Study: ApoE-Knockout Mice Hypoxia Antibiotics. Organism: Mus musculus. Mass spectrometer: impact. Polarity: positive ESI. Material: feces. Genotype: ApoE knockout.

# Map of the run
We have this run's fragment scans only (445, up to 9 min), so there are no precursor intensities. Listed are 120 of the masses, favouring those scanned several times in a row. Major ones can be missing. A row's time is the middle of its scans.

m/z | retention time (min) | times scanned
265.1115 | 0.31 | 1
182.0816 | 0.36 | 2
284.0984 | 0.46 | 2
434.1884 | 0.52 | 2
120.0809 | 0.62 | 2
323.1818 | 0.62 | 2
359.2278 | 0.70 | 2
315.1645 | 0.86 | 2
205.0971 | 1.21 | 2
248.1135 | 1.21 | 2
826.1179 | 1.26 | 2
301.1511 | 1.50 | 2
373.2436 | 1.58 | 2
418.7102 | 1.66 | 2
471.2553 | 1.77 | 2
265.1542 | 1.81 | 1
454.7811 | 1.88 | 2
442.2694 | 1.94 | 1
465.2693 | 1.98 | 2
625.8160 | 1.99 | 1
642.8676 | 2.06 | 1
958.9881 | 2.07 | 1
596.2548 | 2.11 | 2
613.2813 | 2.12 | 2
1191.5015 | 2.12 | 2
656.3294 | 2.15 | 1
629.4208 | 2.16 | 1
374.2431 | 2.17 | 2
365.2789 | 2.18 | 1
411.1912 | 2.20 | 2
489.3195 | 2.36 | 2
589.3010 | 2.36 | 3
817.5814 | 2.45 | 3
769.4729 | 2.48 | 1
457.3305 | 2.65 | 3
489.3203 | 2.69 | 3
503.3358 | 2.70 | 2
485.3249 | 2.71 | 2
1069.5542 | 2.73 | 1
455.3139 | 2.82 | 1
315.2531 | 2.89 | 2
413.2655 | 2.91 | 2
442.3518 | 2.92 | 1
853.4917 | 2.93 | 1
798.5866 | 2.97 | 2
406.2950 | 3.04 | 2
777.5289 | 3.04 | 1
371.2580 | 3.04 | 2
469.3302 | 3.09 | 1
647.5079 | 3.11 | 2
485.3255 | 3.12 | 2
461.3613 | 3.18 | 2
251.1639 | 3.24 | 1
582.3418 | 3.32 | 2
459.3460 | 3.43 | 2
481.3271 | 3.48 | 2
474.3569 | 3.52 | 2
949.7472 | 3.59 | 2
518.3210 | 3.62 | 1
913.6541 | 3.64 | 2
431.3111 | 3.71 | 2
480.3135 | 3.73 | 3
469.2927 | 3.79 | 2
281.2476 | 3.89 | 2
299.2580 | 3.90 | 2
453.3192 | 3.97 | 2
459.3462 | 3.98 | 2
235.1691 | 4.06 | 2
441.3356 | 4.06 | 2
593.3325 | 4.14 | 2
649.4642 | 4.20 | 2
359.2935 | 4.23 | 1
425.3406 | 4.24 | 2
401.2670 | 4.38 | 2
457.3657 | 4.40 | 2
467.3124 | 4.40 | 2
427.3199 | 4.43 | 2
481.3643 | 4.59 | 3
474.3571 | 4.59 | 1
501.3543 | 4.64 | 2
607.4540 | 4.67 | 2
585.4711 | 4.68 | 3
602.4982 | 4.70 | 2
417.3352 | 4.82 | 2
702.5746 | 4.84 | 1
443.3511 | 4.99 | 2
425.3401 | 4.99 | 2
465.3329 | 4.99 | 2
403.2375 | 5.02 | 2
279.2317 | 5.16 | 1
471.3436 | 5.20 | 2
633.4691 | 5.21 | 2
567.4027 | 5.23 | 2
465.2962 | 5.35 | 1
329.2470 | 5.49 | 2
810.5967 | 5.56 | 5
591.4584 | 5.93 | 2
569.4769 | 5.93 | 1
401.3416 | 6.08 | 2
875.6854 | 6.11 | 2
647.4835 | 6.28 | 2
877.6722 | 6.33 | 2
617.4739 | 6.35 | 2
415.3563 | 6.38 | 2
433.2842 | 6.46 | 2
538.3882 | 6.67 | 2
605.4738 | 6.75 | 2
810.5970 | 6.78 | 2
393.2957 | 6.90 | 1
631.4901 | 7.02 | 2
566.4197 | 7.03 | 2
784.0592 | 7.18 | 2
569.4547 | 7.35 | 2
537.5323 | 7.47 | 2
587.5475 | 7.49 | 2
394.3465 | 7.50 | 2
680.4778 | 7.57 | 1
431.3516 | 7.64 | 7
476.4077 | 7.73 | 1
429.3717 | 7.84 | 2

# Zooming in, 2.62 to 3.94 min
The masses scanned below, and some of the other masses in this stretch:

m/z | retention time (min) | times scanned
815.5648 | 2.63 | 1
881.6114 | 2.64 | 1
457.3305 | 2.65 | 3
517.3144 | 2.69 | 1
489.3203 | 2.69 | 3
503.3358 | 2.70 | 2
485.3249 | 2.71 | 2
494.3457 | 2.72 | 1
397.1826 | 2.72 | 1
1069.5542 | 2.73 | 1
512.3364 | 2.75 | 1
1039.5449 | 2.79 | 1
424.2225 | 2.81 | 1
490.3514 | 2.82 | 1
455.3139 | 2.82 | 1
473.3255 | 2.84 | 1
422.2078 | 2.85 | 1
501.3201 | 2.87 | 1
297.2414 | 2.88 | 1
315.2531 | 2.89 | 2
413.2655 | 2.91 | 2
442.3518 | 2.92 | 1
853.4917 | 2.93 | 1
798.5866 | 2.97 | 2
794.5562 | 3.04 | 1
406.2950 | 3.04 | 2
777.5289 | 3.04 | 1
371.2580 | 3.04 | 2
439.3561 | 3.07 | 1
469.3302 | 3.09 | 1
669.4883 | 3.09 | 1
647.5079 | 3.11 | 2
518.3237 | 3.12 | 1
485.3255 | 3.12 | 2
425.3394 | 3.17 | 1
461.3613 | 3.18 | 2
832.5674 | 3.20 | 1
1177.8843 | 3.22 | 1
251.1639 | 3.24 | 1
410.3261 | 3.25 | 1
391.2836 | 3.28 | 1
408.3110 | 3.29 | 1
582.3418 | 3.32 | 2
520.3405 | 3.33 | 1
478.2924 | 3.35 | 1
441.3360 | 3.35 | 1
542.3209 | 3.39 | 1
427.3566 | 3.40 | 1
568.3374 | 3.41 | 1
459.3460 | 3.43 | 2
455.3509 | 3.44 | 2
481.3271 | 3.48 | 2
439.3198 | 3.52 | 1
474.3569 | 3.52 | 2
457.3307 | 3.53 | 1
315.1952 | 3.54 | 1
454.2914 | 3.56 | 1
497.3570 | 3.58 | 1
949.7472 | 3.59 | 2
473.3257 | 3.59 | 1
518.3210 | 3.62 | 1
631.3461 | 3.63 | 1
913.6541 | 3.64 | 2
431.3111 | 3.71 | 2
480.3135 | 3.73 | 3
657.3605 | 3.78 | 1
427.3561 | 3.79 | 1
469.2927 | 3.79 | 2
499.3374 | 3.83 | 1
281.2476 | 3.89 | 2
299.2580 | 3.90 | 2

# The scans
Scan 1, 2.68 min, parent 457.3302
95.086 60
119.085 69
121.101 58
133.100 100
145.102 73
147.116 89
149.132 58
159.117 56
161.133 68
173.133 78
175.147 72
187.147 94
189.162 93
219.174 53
Ion formula C29H45O4+; adduct and structure open.
Fragment ions: 219.174: C15H23O+ | 187.147: C14H19+ | 175.147: C13H19+ | 173.133: C13H17+ | 161.133: C12H17+ | 159.117: C12H15+ | 149.132: C11H17+ | 147.116: C11H15+ | 133.100: C10H13+ | 121.101: C9H13+ | 119.085: C9H11+ | 95.086: C7H11+

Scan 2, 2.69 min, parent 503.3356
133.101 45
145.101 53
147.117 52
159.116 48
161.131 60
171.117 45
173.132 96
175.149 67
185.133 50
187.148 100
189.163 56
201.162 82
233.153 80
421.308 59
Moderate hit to ilexgeninA, CC1CCC2(C(=O)O)CCC3(C)C(=CCC4C5(C)CCC(O)C(C)(C(=O)O)C5CCC43C)C2C1(C)O; C30H46O6 as [M+H]+. The formula is firmer than the structure. Belongs to Lipids and lipid-like molecules / Prenol lipids.
Fragment ions: 421.308: C29H41O2+ | 201.162: C15H21+ | 189.163: C14H21+ | 187.148: C14H19+ | 185.133: C14H17+ | 175.149: C13H19+ | 173.132: C13H17+ | 171.117: C13H15+ | 161.131: C12H17+ | 159.116: C12H15+ | 147.117: C11H15+ | 145.101: C11H13+ | 133.101: C10H13+

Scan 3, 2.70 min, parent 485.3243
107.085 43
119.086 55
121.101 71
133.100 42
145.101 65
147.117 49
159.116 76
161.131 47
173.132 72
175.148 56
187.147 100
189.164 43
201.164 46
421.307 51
C30H45O5+; most likely C30H44O5 as [M+H]+. No structure assigned.
Fragment ions: 421.307: C29H41O2+ loss of CH2O2 + H2O | 201.164: C15H21+ | 189.164: C14H21+ | 175.148: C13H19+ | 173.132: C13H17+ | 161.131: C12H17+ | 159.116: C12H15+ | 147.117: C11H15+ | 145.101: C11H13+ | 121.101: C9H13+ | 119.086: C9H11+ | 107.085: C8H11+

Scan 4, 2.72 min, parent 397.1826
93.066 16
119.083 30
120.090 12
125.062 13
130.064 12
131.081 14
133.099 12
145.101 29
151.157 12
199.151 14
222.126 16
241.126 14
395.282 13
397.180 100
Best ion formula, uncertain: C18H30NaO8+. This ion alone may not settle the call.

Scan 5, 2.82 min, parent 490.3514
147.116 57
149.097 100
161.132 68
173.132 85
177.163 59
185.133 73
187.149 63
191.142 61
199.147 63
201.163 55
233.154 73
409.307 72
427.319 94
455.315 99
Ion formula C29H48NO5+; adduct and structure open.
Fragment ions: 455.315: C29H43O4+ loss of H2O + NH3 | 427.319: C28H43O3+ loss of CH5NO2 | 409.307: C28H41O2+ | 233.154: C15H21O2+ | 201.163: C15H21+ | 199.147: C15H19+ | 191.142: C13H19O+ | 187.149: C14H19+ | 185.133: C14H17+ | 177.163: C13H21+ | 173.132: C13H17+ | 161.132: C12H17+ | 149.097: C10H13O+ | 147.116: C11H15+

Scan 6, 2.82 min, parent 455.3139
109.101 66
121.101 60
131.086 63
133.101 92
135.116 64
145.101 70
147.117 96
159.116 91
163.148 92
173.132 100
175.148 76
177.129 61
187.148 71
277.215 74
Ion formula C29H43O4+; adduct and structure open.
Fragment ions: 277.215: C18H29O2+ | 187.148: C14H19+ | 175.148: C13H19+ | 173.132: C13H17+ | 163.148: C12H19+ | 159.116: C12H15+ | 147.117: C11H15+ | 145.101: C11H13+ | 135.116: C10H15+ | 133.101: C10H13+ | 131.086: C10H11+ | 121.101: C9H13+ | 109.101: C8H13+

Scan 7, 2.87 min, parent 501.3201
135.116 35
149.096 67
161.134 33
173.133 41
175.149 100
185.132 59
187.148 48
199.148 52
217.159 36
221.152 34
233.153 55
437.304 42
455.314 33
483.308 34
Ion formula C30H45O6+; adduct and structure open.
Fragment ions: 483.308: C30H43O5+ loss of H2O | 455.314: C29H43O4+ loss of CH2O2 | 437.304: C29H41O3+ loss of CH2O2 + H2O | 233.153: C15H21O2+ | 221.152: C14H21O2+ | 217.159: C15H21O+ | 199.148: C15H19+ | 187.148: C14H19+ | 185.132: C14H17+ | 175.149: C13H19+ | 173.133: C13H17+ | 149.096: C10H13O+ | 135.116: C10H15+

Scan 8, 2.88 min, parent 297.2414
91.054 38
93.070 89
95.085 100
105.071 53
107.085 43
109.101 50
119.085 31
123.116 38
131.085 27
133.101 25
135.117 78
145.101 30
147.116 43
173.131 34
Ion formula C18H33O3+; adduct and structure open.
Fragment ions: 147.116: C11H15+ | 145.101: C11H13+ | 135.117: C10H15+ | 133.101: C10H13+ | 131.085: C10H11+ | 123.116: C9H15+ | 119.085: C9H11+ | 109.101: C8H13+ | 107.085: C8H11+ | 105.071: C8H9+ | 95.085: C7H11+ | 93.070: C7H9+ | 91.054: C7H7+

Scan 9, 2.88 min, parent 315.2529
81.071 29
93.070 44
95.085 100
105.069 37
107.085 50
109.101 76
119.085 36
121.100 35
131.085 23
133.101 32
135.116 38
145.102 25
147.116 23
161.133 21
C18H35O4+; most likely C18H34O4 as [M+H]+. No structure assigned.
Fragment ions: 161.133: C12H17+ | 147.116: C11H15+ | 145.102: C11H13+ | 135.116: C10H15+ | 133.101: C10H13+ | 131.085: C10H11+ | 119.085: C9H11+ | 109.101: C8H13+ | 107.085: C8H11+ | 105.069: C8H9+ | 95.085: C7H11+ | 93.070: C7H9+
Candidates for C18H34O4 [M+H]+, with the chance of each: 18-hydroxy-(9,10)-epoxy-octadecanoate, O=C(O)CCCCCCCC1OC1CCCCCCCCO 11% | not listed 89%

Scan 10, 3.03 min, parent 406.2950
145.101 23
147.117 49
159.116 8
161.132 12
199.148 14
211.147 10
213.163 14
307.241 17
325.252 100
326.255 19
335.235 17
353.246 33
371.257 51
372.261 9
C24H40NO4+; most likely C24H36O4 as [M+NH4]+. No structure assigned. Class: Steroids and steroid derivatives.
Fragment ions: 371.257: C24H35O3+ loss of H2O + NH3 | 353.246: C24H33O2+ loss of 2 H2O + NH3 | 335.235: C24H31O+ | 325.252: C23H33O+ | 307.241: C23H31+ | 213.163: C16H21+ | 211.147: C16H19+ | 199.148: C15H19+ | 161.132: C12H17+ | 159.116: C12H15+ | 147.117: C11H15+ | 145.101: C11H13+
Candidates for C24H36O4 [M+NH4]+, with the chance of each: 3,12-Diketocholanic acid, CC(CCC(=O)O)C1CCC2C3CCC4CC(=O)CCC4(C)C3CC(=O)C12C 45% | 3,7-Diketocholanic acid, CC(CCC(=O)O)C1CCC2C3C(=O)CC4CC(=O)CCC4(C)C3CCC12C 7% | not listed 48%

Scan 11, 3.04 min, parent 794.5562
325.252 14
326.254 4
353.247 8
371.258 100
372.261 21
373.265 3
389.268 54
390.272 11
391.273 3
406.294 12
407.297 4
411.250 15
C48H76NO8+; most likely C24H36O4 as [2M+NH4]+. No structure assigned. This ion alone may not settle the call.
Fragment ions: 406.294: C24H40NO4+ | 389.268: C24H37O4+ | 371.258: C24H35O3+ | 353.247: C24H33O2+ | 325.252: C23H33O+

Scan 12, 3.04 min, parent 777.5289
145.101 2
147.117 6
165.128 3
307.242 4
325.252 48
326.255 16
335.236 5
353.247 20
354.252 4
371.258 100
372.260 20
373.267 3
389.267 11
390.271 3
Appears at about the same time as scan 10, and the two masses fit one molecule, C24H36O4, as [M+NH4]+ there and [2M+H]+ here. So this ion is probably C48H73O8+.
Fragment ions: 389.267: C24H37O4+ | 371.258: C24H35O3+ | 353.247: C24H33O2+ | 335.236: C24H31O+ | 325.252: C23H33O+ | 307.242: C23H31+ | 147.117: C11H15+

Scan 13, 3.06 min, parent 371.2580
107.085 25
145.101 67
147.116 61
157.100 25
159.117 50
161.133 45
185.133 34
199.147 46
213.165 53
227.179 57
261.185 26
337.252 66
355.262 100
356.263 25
Comes out with scan 10, and the two masses fit one molecule, C24H36O4, as [M+NH4]+ there and [M+H-H2O]+ here. That would make the ion C24H35O3+.
Fragment ions: 227.179: C17H23+ | 199.147: C15H19+ | 185.133: C14H17+ | 161.133: C12H17+ | 159.117: C12H15+ | 157.100: C12H13+ | 147.116: C11H15+ | 145.101: C11H13+ | 107.085: C8H11+

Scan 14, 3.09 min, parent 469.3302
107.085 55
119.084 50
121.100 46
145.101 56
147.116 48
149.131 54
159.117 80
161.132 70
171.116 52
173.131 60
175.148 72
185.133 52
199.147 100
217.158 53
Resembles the [M+H]+ spectrum of Machaerogenin (CC1(CO)CC2C3=CCC4C5(C)CCC(O)C(C)(C)C5CCC4(C)C3(C)CCC23CC1OC3=O, m/z 471.3469); the precursor differs by -H2. Likely C30H44O4, observed as [M+H]+. The formula is firmer than the structure.
Fragment ions: 217.158: C15H21O+ | 199.147: C15H19+ | 185.133: C14H17+ | 175.148: C13H19+ | 173.131: C13H17+ | 171.116: C13H15+ | 161.132: C12H17+ | 159.117: C12H15+ | 149.131: C11H17+ | 147.116: C11H15+ | 145.101: C11H13+ | 121.100: C9H13+ | 107.085: C8H11+

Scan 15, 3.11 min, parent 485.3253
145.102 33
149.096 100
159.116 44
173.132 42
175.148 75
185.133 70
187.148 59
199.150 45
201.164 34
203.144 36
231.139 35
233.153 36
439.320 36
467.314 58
C30H45O5+; most likely C30H44O5 as [M+H]+. No structure assigned. Class: Prenol lipids.
Fragment ions: 467.314: C30H43O4+ loss of H2O | 439.320: C29H43O3+ loss of CH2O2 | 233.153: C15H21O2+ | 203.144: C14H19O+ | 201.164: C15H21+ | 187.148: C14H19+ | 185.133: C14H17+ | 175.148: C13H19+ | 173.132: C13H17+ | 159.116: C12H15+ | 149.096: C10H13O+ | 145.102: C11H13+

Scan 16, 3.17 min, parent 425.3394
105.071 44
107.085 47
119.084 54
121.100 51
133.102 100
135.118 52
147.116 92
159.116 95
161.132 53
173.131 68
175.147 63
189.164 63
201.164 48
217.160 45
Ion formula C29H45O2+; adduct and structure open.
Fragment ions: 201.164: C15H21+ | 189.164: C14H21+ | 161.132: C12H17+ | 159.116: C12H15+ | 147.116: C11H15+ | 133.102: C10H13+ | 121.100: C9H13+ | 107.085: C8H11+

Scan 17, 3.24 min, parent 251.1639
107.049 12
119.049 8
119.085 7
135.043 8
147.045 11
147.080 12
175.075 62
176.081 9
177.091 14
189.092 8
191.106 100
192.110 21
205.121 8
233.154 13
C15H23O3+; most likely C15H22O3 as [M+H]+. No structure assigned.
Fragment ions: 233.154: C15H21O2+ loss of H2O | 205.121: C13H17O2+ loss of C2H6O | 191.106: C12H15O2+ loss of C3H8O | 177.091: C11H13O2+ loss of C4H10O | 147.080: C10H11O+ | 135.043: C8H7O2+ | 119.085: C9H11+ | 119.049: C8H7O+ | 107.049: C7H7O+

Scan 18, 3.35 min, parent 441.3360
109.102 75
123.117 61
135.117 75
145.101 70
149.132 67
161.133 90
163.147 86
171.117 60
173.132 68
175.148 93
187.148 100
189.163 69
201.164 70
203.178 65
Ion formula C29H45O3+; adduct and structure open.
Fragment ions: 203.178: C15H23+ | 201.164: C15H21+ | 189.163: C14H21+ | 187.148: C14H19+ | 175.148: C13H19+ | 173.132: C13H17+ | 171.117: C13H15+ | 163.147: C12H19+ | 161.133: C12H17+ | 149.132: C11H17+ | 145.101: C11H13+ | 135.117: C10H15+ | 123.117: C9H15+ | 109.102: C8H13+

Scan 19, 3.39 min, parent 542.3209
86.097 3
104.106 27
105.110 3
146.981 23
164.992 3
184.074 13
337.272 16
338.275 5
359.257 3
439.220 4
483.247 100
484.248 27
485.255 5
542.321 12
C26H50NNaO7P+; most likely C26H50NO7P as [M+Na]+. No structure assigned. Class: Glycerophospholipids.
Fragment ions: 542.321: precursor | 483.247: C23H41NaO7P+ loss of C3H9N | 146.981: C2H5NaO4P+ | 104.106: C5H14NO+

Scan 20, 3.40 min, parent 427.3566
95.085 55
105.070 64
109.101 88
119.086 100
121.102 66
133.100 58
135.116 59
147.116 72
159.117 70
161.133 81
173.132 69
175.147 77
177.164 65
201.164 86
Level 3: related to the [M+H]+ ion of 3-Hydroxy-11-ursen-28,13-olide, CC1CCC23CCC4(C)C5(C)CCC6C(C)(C)C(O)CCC6(C)C5C=CC4(OC2=O)C3C1C, with -CO (-27.9949 Da). So [M+H]+ of C29H46O2. Treat the relationship as a lead only.
Fragment ions: 201.164: C15H21+ | 177.164: C13H21+ | 175.147: C13H19+ | 173.132: C13H17+ | 161.133: C12H17+ | 159.117: C12H15+ | 147.116: C11H15+ | 135.116: C10H15+ | 133.100: C10H13+ | 121.102: C9H13+ | 119.086: C9H11+ | 109.101: C8H13+ | 105.070: C8H9+ | 95.085: C7H11+

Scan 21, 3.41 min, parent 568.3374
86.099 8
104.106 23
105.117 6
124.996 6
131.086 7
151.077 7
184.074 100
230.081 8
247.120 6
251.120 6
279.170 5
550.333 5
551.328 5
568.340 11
[M+H]+ of LPC 22:6, C30H50NO7P (rule-based lipid annotation).
Fragment ions: 568.340: precursor | 230.081: C13H12NO3+ | 184.074: C5H15NO4P+ | 131.086: C10H11+ | 104.106: C5H14NO+

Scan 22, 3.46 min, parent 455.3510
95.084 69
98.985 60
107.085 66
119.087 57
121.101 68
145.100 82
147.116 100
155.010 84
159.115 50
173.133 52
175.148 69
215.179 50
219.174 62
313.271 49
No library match. No formula scored well. Small ions: 173.133 C13H17+, 147.116 C11H15+, 121.101 C9H13+, 107.085 C8H11+.

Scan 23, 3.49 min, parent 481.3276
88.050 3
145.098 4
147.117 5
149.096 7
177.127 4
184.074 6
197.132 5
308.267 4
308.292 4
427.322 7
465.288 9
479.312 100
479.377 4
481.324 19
Ion formula C29H46NaO4+; adduct and structure open. This ion alone may not settle the call.

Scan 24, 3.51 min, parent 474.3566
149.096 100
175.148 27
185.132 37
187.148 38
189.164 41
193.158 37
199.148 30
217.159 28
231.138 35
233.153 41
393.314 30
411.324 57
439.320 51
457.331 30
Ion formula C29H48NO4+; adduct and structure open.
Fragment ions: 457.331: C29H45O4+ loss of NH3 | 439.320: C29H43O3+ loss of H2O + NH3 | 411.324: C28H43O2+ loss of CH5NO2 | 393.314: C28H41O+ | 233.153: C15H21O2+ | 231.138: C15H19O2+ | 217.159: C15H21O+ | 199.148: C15H19+ | 193.158: C13H21O+ | 189.164: C14H21+ | 187.148: C14H19+ | 185.132: C14H17+ | 175.148: C13H19+ | 149.096: C10H13O+

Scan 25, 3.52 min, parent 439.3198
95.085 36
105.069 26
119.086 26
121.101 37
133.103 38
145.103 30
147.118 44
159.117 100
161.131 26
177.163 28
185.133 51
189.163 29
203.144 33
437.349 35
Ion formula C29H43O3+; adduct and structure open.
Fragment ions: 203.144: C14H19O+ | 189.163: C14H21+ | 185.133: C14H17+ | 177.163: C13H21+ | 161.131: C12H17+ | 159.117: C12H15+ | 121.101: C9H13+ | 119.086: C9H11+ | 105.069: C8H9+ | 95.085: C7H11+

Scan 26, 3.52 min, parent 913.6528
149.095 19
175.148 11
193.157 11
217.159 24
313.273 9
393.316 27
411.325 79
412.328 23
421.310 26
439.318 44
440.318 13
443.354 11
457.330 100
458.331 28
Best ion formula, uncertain: C58H89O8+. This ion alone may not settle the call.
Fragment ions: 457.330: C29H45O4+ | 443.354: C29H47O3+ | 439.318: C29H43O3+ | 421.310: C29H41O2+ | 411.325: C28H43O2+ | 393.316: C28H41O+ | 313.273: C19H37O3+ | 217.159: C15H21O+ | 193.157: C13H21O+ | 175.148: C13H19+ | 149.095: C10H13O+

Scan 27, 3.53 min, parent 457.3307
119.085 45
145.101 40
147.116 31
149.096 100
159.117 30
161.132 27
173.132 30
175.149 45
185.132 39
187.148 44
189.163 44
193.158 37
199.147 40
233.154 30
Ion formula C29H45O4+; adduct and structure open.
Fragment ions: 233.154: C15H21O2+ | 199.147: C15H19+ | 193.158: C13H21O+ | 189.163: C14H21+ | 187.148: C14H19+ | 185.132: C14H17+ | 175.149: C13H19+ | 173.132: C13H17+ | 161.132: C12H17+ | 159.117: C12H15+ | 149.096: C10H13O+ | 147.116: C11H15+ | 145.101: C11H13+ | 119.085: C9H11+

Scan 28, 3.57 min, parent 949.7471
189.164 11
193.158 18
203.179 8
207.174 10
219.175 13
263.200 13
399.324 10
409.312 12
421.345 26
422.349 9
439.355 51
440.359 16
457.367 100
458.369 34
Best ion formula, uncertain: C60H101O8+.
Fragment ions: 457.367: C30H49O3+ | 439.355: C30H47O2+ | 421.345: C30H45O+ | 409.312: C28H41O2+ | 399.324: C27H43O2+ | 263.200: C17H27O2+ | 219.175: C15H23O+ | 207.174: C14H23O+ | 203.179: C15H23+ | 193.158: C13H21O+ | 189.164: C14H21+

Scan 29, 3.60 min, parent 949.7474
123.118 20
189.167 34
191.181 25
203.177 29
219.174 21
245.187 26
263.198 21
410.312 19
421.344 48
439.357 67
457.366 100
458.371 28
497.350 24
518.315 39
Best ion formula, uncertain: C60H101O8+. This scan alone may not settle the call.

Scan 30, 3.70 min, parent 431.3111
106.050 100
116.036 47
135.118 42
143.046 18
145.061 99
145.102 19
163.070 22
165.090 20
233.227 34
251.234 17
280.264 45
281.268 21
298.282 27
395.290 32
[M+H]+ of C22H42N2O6; a weak lead is N-3-hydroxy-13-methyl-hexadecanoyl glycyl-serine, CC(C)CCCCCCCCCCCC(O)CC(=O)NCC(=O)NC(CO)C(=O)O or something close to it. Class: Carboxylic acids and derivatives.
Fragment ions: 395.290: C22H39N2O4+ loss of 2 H2O | 280.264: C18H34NO+ | 233.227: C17H29+ | 165.090: C10H13O2+ | 145.102: C11H13+ | 145.061: C5H9N2O3+ | 116.036: C7H4N2+• | 106.050: C3H8NO3+

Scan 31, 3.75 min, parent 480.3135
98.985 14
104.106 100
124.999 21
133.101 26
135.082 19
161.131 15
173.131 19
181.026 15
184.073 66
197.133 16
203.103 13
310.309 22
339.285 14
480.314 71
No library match. No formula scored well. Small ions: 133.101 C10H13+, 104.106 C5H14NO+. Possible markers: 104.106 (choline).

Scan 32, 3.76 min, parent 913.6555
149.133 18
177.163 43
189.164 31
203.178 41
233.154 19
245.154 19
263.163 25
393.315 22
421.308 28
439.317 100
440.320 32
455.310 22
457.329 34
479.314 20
Best ion formula, uncertain: C58H89O8+. This ion alone may not settle the call.
Fragment ions: 479.314: C31H43O4+ | 457.329: C29H45O4+ | 439.317: C29H43O3+ | 421.308: C29H41O2+ | 393.315: C28H41O+ | 263.163: C16H23O3+ | 245.154: C16H21O2+ | 233.154: C15H21O2+ | 189.164: C14H21+ | 177.163: C13H21+

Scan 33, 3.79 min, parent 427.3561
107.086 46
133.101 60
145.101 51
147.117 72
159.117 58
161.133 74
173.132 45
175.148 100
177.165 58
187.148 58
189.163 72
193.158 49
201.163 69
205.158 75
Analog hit: Soyaspongenol C | CC1(C)C=CC2(C)CCC3(C)C(=CCC4C5(C)CCC(O)C(C)(CO)C5CCC43C)C2C1 | [M+H]+ | delta -14.0157 | -CH2. Ion C29H47O2+, neutral C29H46O2. Likely change: one CH2 fewer (demethylated form or lower homolog). The formula is firmer than the structure.
Fragment ions: 205.158: C14H21O+ | 201.163: C15H21+ | 189.163: C14H21+ | 187.148: C14H19+ | 175.148: C13H19+ | 173.132: C13H17+ | 161.133: C12H17+ | 159.117: C12H15+ | 147.117: C11H15+ | 145.101: C11H13+ | 133.101: C10H13+ | 107.086: C8H11+

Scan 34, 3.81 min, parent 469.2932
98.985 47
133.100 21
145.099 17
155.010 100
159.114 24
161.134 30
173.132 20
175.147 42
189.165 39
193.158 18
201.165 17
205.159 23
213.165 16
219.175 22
Tentatively the lipid LPG O-16:1 (C22H45O8P, [M+H]+). This scan alone may not settle the call.
Fragment ions: 219.175: C15H23O+ | 213.165: C16H21+ | 205.159: C14H21O+ | 201.165: C15H21+ | 193.158: C13H21O+ | 175.147: C13H19+ | 173.132: C13H17+ | 155.010: C3H8O5P+ | 133.100: C10H13+

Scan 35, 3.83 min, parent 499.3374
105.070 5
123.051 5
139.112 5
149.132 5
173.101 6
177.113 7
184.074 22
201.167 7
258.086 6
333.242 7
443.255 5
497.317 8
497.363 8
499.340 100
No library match. No formula scored well. Small ions: 149.132 C11H17+, 139.112 C9H15O+, 105.070 C8H9+.

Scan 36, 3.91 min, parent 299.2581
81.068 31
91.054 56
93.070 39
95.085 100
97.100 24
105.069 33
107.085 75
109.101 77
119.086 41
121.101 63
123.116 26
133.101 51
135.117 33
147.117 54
Tentatively the lipid FA 18:1;O (C18H34O3, [M+H]+).
Fragment ions: 147.117: C11H15+ | 135.117: C10H15+ | 133.101: C10H13+ | 123.116: C9H15+ | 121.101: C9H13+ | 119.086: C9H11+ | 109.101: C8H13+ | 107.085: C8H11+ | 105.069: C8H9+ | 95.085: C7H11+ | 93.070: C7H9+ | 91.054: C7H7+

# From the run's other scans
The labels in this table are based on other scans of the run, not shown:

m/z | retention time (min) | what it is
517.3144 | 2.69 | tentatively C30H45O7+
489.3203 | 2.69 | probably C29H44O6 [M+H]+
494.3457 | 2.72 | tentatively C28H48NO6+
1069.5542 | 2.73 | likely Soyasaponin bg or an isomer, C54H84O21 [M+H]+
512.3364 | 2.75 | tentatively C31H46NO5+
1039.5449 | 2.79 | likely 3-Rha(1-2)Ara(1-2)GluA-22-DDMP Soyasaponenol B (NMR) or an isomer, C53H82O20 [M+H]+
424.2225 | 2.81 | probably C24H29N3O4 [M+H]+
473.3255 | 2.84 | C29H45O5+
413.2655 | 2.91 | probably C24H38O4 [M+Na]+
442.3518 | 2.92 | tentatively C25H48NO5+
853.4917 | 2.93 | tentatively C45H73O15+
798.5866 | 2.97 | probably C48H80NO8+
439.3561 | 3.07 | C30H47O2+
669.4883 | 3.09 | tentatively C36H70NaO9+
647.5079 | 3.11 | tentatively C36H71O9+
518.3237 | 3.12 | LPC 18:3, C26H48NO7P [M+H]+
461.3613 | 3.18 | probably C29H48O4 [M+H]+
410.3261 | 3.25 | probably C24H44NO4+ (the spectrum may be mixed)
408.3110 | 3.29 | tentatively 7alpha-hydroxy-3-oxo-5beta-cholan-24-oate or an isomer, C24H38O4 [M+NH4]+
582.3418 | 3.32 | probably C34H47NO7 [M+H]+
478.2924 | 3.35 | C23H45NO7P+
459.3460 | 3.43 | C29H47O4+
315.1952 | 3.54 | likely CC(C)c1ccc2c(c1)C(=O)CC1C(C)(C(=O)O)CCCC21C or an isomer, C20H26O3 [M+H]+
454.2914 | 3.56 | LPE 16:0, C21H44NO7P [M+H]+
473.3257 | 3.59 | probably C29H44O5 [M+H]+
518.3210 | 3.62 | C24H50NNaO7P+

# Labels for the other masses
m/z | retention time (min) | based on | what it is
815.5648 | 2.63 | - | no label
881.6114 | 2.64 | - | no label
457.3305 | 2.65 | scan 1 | C29H45O4+
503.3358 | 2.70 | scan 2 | tentatively ilexgeninA or an isomer, C30H46O6 [M+H]+
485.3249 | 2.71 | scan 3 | probably C30H44O5 [M+H]+
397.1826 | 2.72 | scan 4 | tentatively C18H30NaO8+
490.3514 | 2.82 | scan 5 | C29H48NO5+
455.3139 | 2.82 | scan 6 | C29H43O4+
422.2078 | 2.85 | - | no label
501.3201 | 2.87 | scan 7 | C30H45O6+
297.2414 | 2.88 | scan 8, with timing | probably [M+H-H2O]+ of the molecule that gives 315.2531 (C18H34O4)
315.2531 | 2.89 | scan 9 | probably C18H34O4 [M+H]+
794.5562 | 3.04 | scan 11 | probably C24H36O4 [2M+NH4]+
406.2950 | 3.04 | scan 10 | probably C24H36O4 [M+NH4]+
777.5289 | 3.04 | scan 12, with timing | probably [2M+H]+ of the molecule that gives 406.2950 (C24H36O4)
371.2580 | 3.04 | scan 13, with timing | probably [M+H-H2O]+ of the molecule that gives 406.2950 (C24H36O4)
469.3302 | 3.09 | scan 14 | probably C30H44O4 [M+H]+
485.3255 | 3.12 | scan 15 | probably C30H44O5 [M+H]+
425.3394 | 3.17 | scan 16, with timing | probably [M+H-2H2O]+ of the molecule that gives 461.3613 (C29H48O4)
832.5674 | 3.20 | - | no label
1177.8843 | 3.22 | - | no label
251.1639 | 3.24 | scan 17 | probably C15H22O3 [M+H]+
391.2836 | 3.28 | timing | probably [M+H]+ of the molecule that gives 408.3110 (tentatively 7alpha-hydroxy-3-oxo-5beta-cholan-24-oate or an isomer)
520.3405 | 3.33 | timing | probably [M+H]+ of the molecule that gives 542.3209 (C26H50NO7P)
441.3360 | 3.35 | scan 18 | C29H45O3+
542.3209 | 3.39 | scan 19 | probably C26H50NO7P [M+Na]+
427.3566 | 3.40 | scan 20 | probably C29H46O2 [M+H]+
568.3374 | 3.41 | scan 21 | LPC 22:6, C30H50NO7P [M+H]+
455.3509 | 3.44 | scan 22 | no label
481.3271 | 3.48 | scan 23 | probably C29H46NaO4+
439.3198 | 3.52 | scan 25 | C29H43O3+
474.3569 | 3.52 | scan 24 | C29H48NO4+
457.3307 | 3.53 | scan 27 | C29H45O4+
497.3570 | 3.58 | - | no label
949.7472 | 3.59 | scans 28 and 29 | tentatively C60H101O8+
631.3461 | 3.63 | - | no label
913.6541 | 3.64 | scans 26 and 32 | tentatively C58H89O8+
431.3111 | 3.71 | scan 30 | tentatively N-3-hydroxy-13-methyl-hexadecanoyl glycyl-serine or an isomer, C22H42N2O6 [M+H]+
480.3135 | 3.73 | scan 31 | no label
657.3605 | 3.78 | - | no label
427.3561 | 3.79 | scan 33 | probably C29H46O2 [M+H]+
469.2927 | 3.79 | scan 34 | tentatively LPG O-16:1, C22H45O8P [M+H]+
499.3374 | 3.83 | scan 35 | no label
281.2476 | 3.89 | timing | probably [M+H-H2O]+ of the molecule that gives 299.2580 (tentatively FA 18:1;O)
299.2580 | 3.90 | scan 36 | tentatively FA 18:1;O, C18H34O3 [M+H]+

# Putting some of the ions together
- At 2.89 min, 2 masses probably come from one molecule, C18H34O4: 315.2531 [M+H]+ and 297.2414 [M+H-H2O]+.
- At 3.04 min, 3 masses probably come from one molecule, C24H36O4: 406.2950 [M+NH4]+, 371.2580 [M+H-H2O]+ and 777.5289 [2M+H]+.
- At 3.18 min, 2 masses probably come from one molecule, C29H48O4: 461.3613 [M+H]+ and 425.3394 [M+H-2H2O]+.
- At 3.29 min, 2 masses probably come from one molecule, tentatively 7alpha-hydroxy-3-oxo-5beta-cholan-24-oate or an isomer (C24H38O4): 408.3110 [M+NH4]+ and 391.2836 [M+H]+.
- At 3.39 min, 2 masses probably come from one molecule, C26H50NO7P: 542.3209 [M+Na]+ and 520.3405 [M+H]+.
- At 3.90 min, 2 masses probably come from one molecule, tentatively FA 18:1;O (C18H34O3): 299.2580 [M+H]+ and 281.2476 [M+H-H2O]+.